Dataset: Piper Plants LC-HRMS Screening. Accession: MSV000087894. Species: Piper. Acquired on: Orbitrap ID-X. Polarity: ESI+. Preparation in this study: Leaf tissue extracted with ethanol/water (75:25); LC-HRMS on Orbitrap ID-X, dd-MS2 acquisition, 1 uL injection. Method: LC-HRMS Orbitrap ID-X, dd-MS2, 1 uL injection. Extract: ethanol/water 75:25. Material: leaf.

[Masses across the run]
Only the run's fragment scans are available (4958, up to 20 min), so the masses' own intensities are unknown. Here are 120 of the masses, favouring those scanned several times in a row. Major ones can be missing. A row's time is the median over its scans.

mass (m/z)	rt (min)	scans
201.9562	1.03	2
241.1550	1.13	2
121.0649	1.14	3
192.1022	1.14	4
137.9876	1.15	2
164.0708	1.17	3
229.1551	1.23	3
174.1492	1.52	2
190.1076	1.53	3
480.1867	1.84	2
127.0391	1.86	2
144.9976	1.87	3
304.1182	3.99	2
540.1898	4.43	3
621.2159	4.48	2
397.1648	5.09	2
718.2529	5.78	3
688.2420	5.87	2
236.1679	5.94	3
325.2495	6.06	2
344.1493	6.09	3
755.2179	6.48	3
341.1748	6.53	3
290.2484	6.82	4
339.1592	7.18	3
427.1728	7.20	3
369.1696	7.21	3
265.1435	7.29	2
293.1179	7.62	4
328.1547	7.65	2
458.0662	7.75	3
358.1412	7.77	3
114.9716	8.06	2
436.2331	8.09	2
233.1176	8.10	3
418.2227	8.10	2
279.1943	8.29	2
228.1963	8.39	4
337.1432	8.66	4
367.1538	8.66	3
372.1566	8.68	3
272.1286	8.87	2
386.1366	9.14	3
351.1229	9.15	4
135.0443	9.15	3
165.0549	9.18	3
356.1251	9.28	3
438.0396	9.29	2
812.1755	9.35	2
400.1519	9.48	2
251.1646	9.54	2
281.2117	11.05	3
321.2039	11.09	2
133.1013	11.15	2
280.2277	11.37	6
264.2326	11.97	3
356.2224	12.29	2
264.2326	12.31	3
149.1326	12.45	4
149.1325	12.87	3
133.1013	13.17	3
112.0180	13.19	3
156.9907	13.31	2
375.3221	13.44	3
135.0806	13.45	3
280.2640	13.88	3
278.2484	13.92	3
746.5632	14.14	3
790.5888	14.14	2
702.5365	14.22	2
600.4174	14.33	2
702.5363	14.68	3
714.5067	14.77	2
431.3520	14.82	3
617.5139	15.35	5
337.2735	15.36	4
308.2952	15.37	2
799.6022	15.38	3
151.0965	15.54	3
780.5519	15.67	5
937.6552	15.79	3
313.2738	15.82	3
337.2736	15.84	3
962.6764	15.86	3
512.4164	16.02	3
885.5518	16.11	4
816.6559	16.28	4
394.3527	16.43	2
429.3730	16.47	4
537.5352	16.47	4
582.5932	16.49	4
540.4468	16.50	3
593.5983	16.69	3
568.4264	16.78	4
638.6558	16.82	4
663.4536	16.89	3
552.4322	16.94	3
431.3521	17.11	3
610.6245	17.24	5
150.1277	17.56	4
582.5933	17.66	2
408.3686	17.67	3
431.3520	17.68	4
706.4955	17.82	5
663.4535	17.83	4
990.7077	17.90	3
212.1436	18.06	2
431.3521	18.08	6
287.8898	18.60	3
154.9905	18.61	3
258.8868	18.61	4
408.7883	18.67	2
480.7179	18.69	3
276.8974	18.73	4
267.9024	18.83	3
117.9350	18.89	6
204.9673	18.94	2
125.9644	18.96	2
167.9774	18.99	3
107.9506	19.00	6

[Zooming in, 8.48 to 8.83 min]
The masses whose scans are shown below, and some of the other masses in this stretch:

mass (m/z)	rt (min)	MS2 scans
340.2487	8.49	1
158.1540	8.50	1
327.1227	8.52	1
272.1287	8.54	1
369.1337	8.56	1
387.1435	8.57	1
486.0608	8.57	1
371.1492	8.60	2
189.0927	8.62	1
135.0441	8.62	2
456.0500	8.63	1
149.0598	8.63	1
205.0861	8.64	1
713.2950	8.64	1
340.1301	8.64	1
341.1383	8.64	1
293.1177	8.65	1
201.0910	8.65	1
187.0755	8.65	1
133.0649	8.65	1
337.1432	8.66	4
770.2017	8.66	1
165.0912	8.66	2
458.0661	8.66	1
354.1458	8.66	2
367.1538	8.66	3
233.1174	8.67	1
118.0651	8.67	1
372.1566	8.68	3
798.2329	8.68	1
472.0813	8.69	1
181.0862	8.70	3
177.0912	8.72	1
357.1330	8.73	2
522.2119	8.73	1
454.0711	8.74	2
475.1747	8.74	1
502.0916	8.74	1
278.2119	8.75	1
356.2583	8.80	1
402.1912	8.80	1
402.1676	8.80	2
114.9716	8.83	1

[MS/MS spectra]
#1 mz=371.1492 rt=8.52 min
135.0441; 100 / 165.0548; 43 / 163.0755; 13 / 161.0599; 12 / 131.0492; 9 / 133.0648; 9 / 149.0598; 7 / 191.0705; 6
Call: Level 3: related to the [M+H-H2O]+ ion of Knemolic acid B, O=C(O)c1c(O)cccc1CCCCCCc1ccc2c(c1)OCO2, with +CH2O2 (+46.0055 Da). Ion formula C21H23O6+. Treat the relationship as a lead only.
Annotated peaks:
131.0492 = C9H7O+
133.0648 = C9H9O+
135.0441 = C8H7O2+
149.0598 = C9H9O2+
161.0599 = C10H9O2+
163.0755 = C10H11O2+
165.0548 = C9H9O3+
191.0705 = C11H11O3+

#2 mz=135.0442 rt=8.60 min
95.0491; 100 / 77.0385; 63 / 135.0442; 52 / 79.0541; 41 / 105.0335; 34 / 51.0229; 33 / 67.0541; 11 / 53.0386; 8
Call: Ion formula C8H7O2+; adduct and structure open. Confidence 1.00.
Annotated peaks:
51.0229 = C4H3+ (C4H4O2 lost)
53.0386 = C4H5+ (C4H2O2 lost)
77.0385 = C6H5+ (C2H2O2 lost)
79.0541 = C6H7+ (C2O2 lost)
105.0335 = C7H5O+ (CH2O lost)
135.0442 = precursor

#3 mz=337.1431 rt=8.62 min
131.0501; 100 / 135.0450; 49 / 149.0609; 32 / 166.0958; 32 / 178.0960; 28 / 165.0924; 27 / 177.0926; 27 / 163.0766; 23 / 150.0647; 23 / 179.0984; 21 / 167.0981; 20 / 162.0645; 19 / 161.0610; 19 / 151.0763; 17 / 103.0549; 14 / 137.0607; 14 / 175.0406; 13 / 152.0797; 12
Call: Best ion formula, uncertain: C21H21O4+. Another ion of the same compound would help confirm this.

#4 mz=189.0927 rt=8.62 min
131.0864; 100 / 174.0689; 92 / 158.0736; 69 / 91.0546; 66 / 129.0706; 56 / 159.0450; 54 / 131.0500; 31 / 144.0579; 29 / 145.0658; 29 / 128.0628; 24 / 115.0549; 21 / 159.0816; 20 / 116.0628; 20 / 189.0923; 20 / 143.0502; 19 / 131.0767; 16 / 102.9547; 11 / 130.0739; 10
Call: Precursor loses CH2O to 159.0816, C2H6O to 143.0502, C2H4O2 to 129.0706. By mass alone: 91.0546 C7H7+. Possible markers: 91.0546 (benzyl or tropylium). No confident formula. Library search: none.

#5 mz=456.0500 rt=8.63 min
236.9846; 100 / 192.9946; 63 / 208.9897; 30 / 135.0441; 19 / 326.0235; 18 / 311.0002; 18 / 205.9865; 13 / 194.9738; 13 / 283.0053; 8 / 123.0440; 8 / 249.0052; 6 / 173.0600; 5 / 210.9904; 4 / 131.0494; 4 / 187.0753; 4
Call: By mass alone: 123.0440 C7H7O2+. Ranked ion formulas (unconfirmed): C20H14N3O8S+, score 0.24. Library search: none.

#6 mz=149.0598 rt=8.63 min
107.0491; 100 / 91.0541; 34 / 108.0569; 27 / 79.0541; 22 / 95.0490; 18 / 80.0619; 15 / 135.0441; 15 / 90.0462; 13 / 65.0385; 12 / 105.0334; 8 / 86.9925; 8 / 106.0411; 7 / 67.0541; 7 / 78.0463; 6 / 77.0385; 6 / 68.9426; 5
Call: Ion formula C9H9O2+; adduct and structure open. Confidence 1.00.
Annotated peaks:
65.0385 = C5H5+ (C4H4O2 lost)
67.0541 = C5H7+ (C4H2O2 lost)
77.0385 = C6H5+ (C3H4O2 lost)
79.0541 = C6H7+ (C3H2O2 lost)
90.0462 = C7H6+•
91.0541 = C7H7+ (C2H2O2 lost)
95.0490 = C6H7O+ (C3H2O lost)
105.0334 = C7H5O+ (C2H4O lost)
107.0491 = C7H7O+ (C2H2O lost)
108.0569 = C7H8O+•
135.0441 = C8H7O2+ (CH2 lost)

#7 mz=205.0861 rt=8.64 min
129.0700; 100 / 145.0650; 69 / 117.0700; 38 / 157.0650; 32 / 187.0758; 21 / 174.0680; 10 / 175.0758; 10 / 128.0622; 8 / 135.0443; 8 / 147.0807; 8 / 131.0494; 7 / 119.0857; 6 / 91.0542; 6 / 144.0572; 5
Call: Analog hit: 1-[3-hydroxy-2-(2-hydroxypropan-2-yl)-2,3-dihydro-1-benzofuran-5-yl]ethanone | CC(=O)c1ccc2c(c1)C(O)C(C(C)(C)O)O2 | [M+H-H2O]+ | delta -14.0157 | -CH2. Ion formula C12H13O3+. Treat the relationship as a lead only.
Annotated peaks:
91.0542 = C7H7+
117.0700 = C9H9+ (C3H4O3 lost)
119.0857 = C9H11+ (C3H2O3 lost)
129.0700 = C10H9+ (C2H4O3 lost)
135.0443 = C8H7O2+ (C4H6O lost)
145.0650 = C10H9O+ (C2H4O2 lost)
157.0650 = C11H9O+ (CH4O2 lost)
174.0680 = C11H10O2+•
175.0758 = C11H11O2+ (CH2O lost)
187.0758 = C12H11O2+ (H2O lost)

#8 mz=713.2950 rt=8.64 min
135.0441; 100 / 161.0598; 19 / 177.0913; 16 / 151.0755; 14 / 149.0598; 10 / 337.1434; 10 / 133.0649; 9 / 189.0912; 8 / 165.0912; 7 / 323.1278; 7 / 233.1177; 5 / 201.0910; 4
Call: By mass alone: 165.0912 C10H13O2+, 151.0755 C9H11O2+. Ranked ion formulas (unconfirmed): C41H45O11+, score 0.27. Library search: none.

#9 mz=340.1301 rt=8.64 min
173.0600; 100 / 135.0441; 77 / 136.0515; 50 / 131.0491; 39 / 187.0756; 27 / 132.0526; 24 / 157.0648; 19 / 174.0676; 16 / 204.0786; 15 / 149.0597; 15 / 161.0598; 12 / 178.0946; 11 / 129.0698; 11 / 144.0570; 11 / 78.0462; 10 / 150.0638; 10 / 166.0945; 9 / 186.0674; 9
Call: By mass alone: 129.0698 C10H9+. Ranked ion formulas (unconfirmed): C18H18N3O4+, score 0.26. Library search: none.

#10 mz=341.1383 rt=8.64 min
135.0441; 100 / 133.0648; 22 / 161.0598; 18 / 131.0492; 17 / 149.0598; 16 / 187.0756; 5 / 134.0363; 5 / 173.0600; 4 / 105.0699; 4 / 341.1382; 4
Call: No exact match. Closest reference: Knemolic acid B, O=C(O)c1c(O)cccc1CCCCCCc1ccc2c(c1)OCO2 ([M+H-H2O]+ 325.1434), shifted by +15.9949 (+O). That gives C20H21O5+. Likely change: an extra oxygen (hydroxylated or oxidized form). The scaffold is a hypothesis.
Annotated peaks:
105.0699 = C8H9+
131.0492 = C9H7O+
133.0648 = C9H9O+
135.0441 = C8H7O2+
149.0598 = C9H9O2+
161.0598 = C10H9O2+
173.0600 = C11H9O2+
187.0756 = C12H11O2+
341.1382 = precursor

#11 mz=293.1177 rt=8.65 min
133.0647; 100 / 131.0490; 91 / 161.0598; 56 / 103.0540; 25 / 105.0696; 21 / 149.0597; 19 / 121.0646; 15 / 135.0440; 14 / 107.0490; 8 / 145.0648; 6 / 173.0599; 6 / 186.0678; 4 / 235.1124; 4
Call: Ion formula C19H17O3+; adduct and structure open. Confidence 0.99.
Annotated peaks:
103.0540 = C8H7+
105.0696 = C8H9+
107.0490 = C7H7O+
121.0646 = C8H9O+
131.0490 = C9H7O+
133.0647 = C9H9O+
135.0440 = C8H7O2+
145.0648 = C10H9O+
149.0597 = C9H9O2+
161.0598 = C10H9O2+
173.0599 = C11H9O2+
235.1124 = C17H15O+ (C2H2O2 lost)

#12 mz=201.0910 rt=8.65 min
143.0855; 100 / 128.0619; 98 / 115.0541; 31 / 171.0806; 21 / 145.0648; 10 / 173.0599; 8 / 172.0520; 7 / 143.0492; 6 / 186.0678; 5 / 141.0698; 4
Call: Ion formula C13H13O2+; adduct and structure open. Confidence 0.99.
Annotated peaks:
115.0541 = C9H7+ (C4H6O2 lost)
128.0619 = C10H8+•
141.0698 = C11H9+ (C2H4O2 lost)
143.0492 = C10H7O+ (C3H6O lost)
143.0855 = C11H11+ (C2H2O2 lost)
145.0648 = C10H9O+ (C3H4O lost)
171.0806 = C12H11O+ (CH2O lost)
173.0599 = C11H9O2+ (C2H4 lost)

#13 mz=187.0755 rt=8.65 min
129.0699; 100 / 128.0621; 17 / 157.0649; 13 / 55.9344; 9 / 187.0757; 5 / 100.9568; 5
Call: Ion formula C12H11O2+; adduct and structure open. Confidence 0.98.
Annotated peaks:
128.0621 = C10H8+•
129.0699 = C10H9+ (C2H2O2 lost)
157.0649 = C11H9O+ (CH2O lost)
187.0757 = precursor

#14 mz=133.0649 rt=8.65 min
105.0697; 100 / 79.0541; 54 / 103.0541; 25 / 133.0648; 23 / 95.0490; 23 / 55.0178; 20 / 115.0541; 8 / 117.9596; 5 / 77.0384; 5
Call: Ion formula C9H9O+; adduct and structure open. Confidence 1.00.
Annotated peaks:
55.0178 = C3H3O+ (C6H6 lost)
77.0384 = C6H5+ (C3H4O lost)
79.0541 = C6H7+ (C3H2O lost)
95.0490 = C6H7O+ (C3H2 lost)
103.0541 = C8H7+ (CH2O lost)
105.0697 = C8H9+ (CO lost)
115.0541 = C9H7+ (H2O lost)
133.0648 = precursor

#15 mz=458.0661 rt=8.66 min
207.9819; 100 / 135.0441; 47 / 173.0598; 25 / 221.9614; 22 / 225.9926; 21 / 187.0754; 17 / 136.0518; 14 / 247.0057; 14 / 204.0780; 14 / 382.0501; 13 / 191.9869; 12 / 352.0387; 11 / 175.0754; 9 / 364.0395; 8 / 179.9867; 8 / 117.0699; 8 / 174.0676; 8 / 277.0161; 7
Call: Ranked ion formulas (unconfirmed): C20H16N3O8S+, score 0.61. The first would be C20H15N3O8S as [M+H]+. Under C20H16N3O8S+: assigned ions: 364.0395 C18H10N3O4S+, 352.0387 C17H10N3O4S+, 277.0161 C13H9O5S+, 247.0057 C12H7O4S+, 187.0754 C12H11O2+, 175.0754 C11H11O2+, 173.0598 C11H9O2+, 135.0441 C8H7O2+, 117.0699 C9H9+. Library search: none.

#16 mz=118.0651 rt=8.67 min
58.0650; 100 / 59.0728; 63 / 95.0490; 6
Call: Ion formula C8H8N+; adduct and structure open.

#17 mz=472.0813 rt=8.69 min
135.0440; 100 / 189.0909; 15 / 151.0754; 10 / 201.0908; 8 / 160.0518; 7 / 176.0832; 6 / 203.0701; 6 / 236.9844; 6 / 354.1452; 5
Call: By mass alone: 151.0754 C9H11O2+. Ranked ion formulas (unconfirmed): C21H18N3O8S+, score 0.08. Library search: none.

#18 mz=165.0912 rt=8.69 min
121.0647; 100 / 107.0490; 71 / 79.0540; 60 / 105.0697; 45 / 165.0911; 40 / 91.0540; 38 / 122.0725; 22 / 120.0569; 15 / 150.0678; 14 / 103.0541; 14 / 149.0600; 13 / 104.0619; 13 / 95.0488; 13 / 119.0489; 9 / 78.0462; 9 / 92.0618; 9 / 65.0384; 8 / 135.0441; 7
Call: Ion formula C10H13O2+; adduct and structure open. Confidence 1.00.
Annotated peaks:
65.0384 = C5H5+
79.0540 = C6H7+ (C4H6O2 lost)
91.0540 = C7H7+ (C3H6O2 lost)
95.0488 = C6H7O+ (C4H6O lost)
103.0541 = C8H7+ (C2H6O2 lost)
104.0619 = C8H8+•
105.0697 = C8H9+ (C2H4O2 lost)
107.0490 = C7H7O+ (C3H6O lost)
119.0489 = C8H7O+ (C2H6O lost)
120.0569 = C8H8O+•
121.0647 = C8H9O+ (C2H4O lost)
122.0725 = C8H10O+•
135.0441 = C8H7O2+ (C2H6 lost)
149.0600 = C9H9O2+ (CH4 lost)
150.0678 = C9H10O2+•
165.0911 = precursor

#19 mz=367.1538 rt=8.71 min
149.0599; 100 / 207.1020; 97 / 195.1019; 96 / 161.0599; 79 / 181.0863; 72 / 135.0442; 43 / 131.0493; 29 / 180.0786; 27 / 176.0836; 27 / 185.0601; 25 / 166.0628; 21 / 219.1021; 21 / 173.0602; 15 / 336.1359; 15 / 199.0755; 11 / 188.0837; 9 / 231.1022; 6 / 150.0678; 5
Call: Level 4: C22H23O5+.
Annotated peaks:
131.0493 = C9H7O+
135.0442 = C8H7O2+
149.0599 = C9H9O2+
161.0599 = C10H9O2+
166.0628 = C9H10O3+•
173.0602 = C11H9O2+
176.0836 = C11H12O2+•
180.0786 = C10H12O3+•
181.0863 = C10H13O3+
185.0601 = C12H9O2+
195.1019 = C11H15O3+
199.0755 = C13H11O2+
207.1020 = C12H15O3+
219.1021 = C13H15O3+
231.1022 = C14H15O3+
336.1359 = C21H20O4+•

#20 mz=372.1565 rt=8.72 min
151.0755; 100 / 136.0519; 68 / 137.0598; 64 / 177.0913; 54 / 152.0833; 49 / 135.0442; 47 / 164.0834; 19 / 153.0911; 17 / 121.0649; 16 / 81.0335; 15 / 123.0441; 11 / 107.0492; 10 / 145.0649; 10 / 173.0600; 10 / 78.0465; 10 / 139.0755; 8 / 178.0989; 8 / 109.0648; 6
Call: By mass alone: 153.0911 C9H13O2+, 151.0755 C9H11O2+, 139.0755 C8H11O2+, 137.0598 C8H9O2+, 123.0441 C7H7O2+, 121.0649 C8H9O+, 109.0648 C7H9O+, 107.0492 C7H7O+, 81.0335 C5H5O+. Ranked ion formulas (unconfirmed): C19H22N3O5+, score 0.19; C17H27NO6P+, score 0.16. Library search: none.

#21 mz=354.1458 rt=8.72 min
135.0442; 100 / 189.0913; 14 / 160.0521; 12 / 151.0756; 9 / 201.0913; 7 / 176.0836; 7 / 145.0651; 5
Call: By mass alone: 151.0756 C9H11O2+. Ranked ion formulas (unconfirmed): C18H25ClNO4+, score 0.08. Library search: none.

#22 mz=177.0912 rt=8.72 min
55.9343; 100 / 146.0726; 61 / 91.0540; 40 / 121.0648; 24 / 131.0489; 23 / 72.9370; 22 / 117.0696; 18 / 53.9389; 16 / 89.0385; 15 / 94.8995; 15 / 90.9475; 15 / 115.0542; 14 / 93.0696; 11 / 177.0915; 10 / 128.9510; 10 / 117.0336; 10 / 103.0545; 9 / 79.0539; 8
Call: Ion formula C11H13O2+; adduct and structure open. Confidence 1.00.
Annotated peaks:
79.0539 = C6H7+ (C5H6O2 lost)
89.0385 = C7H5+ (C4H8O2 lost)
91.0540 = C7H7+ (C4H6O2 lost)
93.0696 = C7H9+ (C4H4O2 lost)
103.0545 = C8H7+ (C3H6O2 lost)
115.0542 = C9H7+ (C2H6O2 lost)
117.0336 = C8H5O+ (C3H8O lost)
117.0696 = C9H9+ (C2H4O2 lost)
121.0648 = C8H9O+ (C3H4O lost)
131.0489 = C9H7O+ (C2H6O lost)
146.0726 = C10H10O+•
177.0915 = precursor

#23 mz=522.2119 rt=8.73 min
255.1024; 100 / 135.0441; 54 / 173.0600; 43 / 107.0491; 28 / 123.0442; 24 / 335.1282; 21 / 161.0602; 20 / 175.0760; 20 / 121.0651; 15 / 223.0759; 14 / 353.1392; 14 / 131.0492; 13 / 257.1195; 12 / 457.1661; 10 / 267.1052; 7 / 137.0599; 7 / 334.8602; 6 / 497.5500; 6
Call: By mass alone: 137.0599 C8H9O2+, 123.0442 C7H7O2+, 121.0651 C8H9O+, 107.0491 C7H7O+. No confident formula. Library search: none.

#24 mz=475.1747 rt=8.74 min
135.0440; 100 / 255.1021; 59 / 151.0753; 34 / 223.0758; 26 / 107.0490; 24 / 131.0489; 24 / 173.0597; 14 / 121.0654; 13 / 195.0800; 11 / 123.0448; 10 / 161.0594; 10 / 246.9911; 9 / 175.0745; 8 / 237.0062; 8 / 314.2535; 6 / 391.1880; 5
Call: Ion formula C28H27O7+; adduct and structure open. Confidence 0.94.
Annotated peaks:
107.0490 = C7H7O+
121.0654 = C8H9O+
123.0448 = C7H7O2+
131.0489 = C9H7O+
135.0440 = C8H7O2+
151.0753 = C9H11O2+
161.0594 = C10H9O2+
173.0597 = C11H9O2+
175.0745 = C11H11O2+
195.0800 = C14H11O+
223.0758 = C15H11O2+
255.1021 = C16H15O3+

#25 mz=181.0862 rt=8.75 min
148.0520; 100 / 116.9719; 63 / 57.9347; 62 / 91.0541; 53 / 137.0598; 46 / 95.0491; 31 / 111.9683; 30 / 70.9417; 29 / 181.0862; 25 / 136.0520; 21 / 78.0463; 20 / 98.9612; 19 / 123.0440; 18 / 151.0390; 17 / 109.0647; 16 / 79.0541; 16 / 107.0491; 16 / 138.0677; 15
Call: [M+H-H2O]+ of C10H14O4; a weak lead is 3,4,5-Trimethoxybenzyl alcohol, COc1cc(CO)cc(OC)c1OC or something close to it. Confidence 0.52.
Possible structures for C10H14O4 [M+H-H2O]+ (probability):
0.17 3,4,5-Trimethoxybenzyl alcohol, COc1cc(CO)cc(OC)c1OC
0.83 not listed
Annotated peaks:
78.0463 = C6H6+•
79.0541 = C6H7+
91.0541 = C7H7+ (C3H6O3 lost)
95.0491 = C6H7O+ (C4H6O2 lost)
107.0491 = C7H7O+ (C3H6O2 lost)
109.0647 = C7H9O+ (C3H4O2 lost)
123.0440 = C7H7O2+ (C3H6O lost)
136.0520 = C8H8O2+•
137.0598 = C8H9O2+ (C2H4O lost)
138.0677 = C8H10O2+•
148.0520 = C9H8O2+•
151.0390 = C8H7O3+ (C2H6 lost)
181.0862 = precursor

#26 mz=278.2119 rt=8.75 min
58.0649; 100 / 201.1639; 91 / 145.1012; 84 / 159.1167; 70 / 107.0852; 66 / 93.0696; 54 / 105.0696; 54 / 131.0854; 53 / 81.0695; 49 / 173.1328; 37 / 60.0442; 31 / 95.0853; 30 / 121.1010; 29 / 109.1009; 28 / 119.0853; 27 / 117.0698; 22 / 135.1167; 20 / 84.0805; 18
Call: Ion formula C17H28NO2+; adduct and structure open. Confidence 0.99.
Annotated peaks:
58.0649 = C3H8N+
60.0442 = C2H6NO+
81.0695 = C6H9+
84.0805 = C5H10N+
93.0696 = C7H9+
95.0853 = C7H11+
105.0696 = C8H9+
107.0852 = C8H11+
109.1009 = C8H13+
117.0698 = C9H9+
119.0853 = C9H11+
121.1010 = C9H13+
131.0854 = C10H11+
135.1167 = C10H15+
145.1012 = C11H13+
159.1167 = C12H15+
173.1328 = C13H17+
201.1639 = C15H21+ (C2H7NO2 lost)

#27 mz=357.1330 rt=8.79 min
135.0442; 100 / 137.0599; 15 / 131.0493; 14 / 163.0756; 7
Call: [M+H]+ of C20H20O6; a weak lead is Haplomyrfolin, COc1cc(CC2COC(=O)C2Cc2ccc3c(c2)OCO3)ccc1O or something close to it. Confidence 0.52.
Possible structures for C20H20O6 [M+H]+ (probability):
0.25 Haplomyrfolin, COc1cc(CC2COC(=O)C2Cc2ccc3c(c2)OCO3)ccc1O
0.04 Pluviatolide, COc1cc(CC2C(=O)OCC2Cc2ccc3c(c2)OCO3)ccc1O
0.71 not listed
Annotated peaks:
131.0493 = C9H7O+
135.0442 = C8H7O2+
137.0599 = C8H9O2+
163.0756 = C10H11O2+

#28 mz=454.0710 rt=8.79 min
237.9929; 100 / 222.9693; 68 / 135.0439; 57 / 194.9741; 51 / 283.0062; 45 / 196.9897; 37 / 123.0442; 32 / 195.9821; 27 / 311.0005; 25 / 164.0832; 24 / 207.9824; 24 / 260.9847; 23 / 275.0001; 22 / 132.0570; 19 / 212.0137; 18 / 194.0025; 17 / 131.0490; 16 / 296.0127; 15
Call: Reads as metal adduct ion. Confidence 0.54.

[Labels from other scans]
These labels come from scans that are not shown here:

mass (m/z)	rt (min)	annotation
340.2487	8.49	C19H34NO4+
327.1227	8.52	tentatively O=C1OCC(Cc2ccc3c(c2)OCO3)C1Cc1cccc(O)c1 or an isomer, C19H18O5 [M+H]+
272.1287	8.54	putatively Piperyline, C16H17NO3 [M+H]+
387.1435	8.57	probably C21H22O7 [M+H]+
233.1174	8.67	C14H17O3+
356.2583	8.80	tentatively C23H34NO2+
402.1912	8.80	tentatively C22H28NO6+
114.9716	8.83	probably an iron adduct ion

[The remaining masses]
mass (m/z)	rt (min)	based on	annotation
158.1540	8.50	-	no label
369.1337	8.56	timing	probably [M+H-H2O]+ of the molecule that gives 387.1435 (C21H22O7)
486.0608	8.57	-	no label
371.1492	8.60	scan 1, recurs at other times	C21H23O6+ (perhaps background, or a peak's tail)
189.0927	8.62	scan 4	no label
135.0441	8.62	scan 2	C8H7O2+
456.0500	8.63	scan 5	no label
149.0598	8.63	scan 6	C9H9O2+
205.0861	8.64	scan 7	C12H13O3+
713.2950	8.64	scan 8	no label
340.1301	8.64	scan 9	no label
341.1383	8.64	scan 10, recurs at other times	C20H21O5+ (perhaps background, or a peak's tail)
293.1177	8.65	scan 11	C19H17O3+
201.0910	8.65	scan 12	C13H13O2+
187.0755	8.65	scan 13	C12H11O2+
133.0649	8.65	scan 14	C9H9O+
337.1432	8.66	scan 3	tentatively C21H21O4+
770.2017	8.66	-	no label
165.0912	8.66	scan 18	C10H13O2+
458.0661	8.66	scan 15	no label
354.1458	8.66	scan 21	no label
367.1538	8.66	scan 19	C22H23O5+
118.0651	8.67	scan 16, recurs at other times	probably C8H8N+ (perhaps background, or a peak's tail)
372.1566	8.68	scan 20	no label
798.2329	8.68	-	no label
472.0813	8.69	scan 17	no label
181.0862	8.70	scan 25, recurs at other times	tentatively 3,4,5-Trimethoxybenzyl alcohol or an isomer, C10H14O4 [M+H-H2O]+ (perhaps background, or a peak's tail)
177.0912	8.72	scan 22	C11H13O2+
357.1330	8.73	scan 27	tentatively Haplomyrfolin or an isomer, C20H20O6 [M+H]+
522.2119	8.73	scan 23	no label
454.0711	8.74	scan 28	probably a metal adduct ion
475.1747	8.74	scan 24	C28H27O7+
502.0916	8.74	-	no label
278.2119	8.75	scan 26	C17H28NO2+
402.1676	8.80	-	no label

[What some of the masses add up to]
- At 8.57 min, 2 masses probably come from one molecule, C21H22O7: 387.1435 [M+H]+ and 369.1337 [M+H-H2O]+.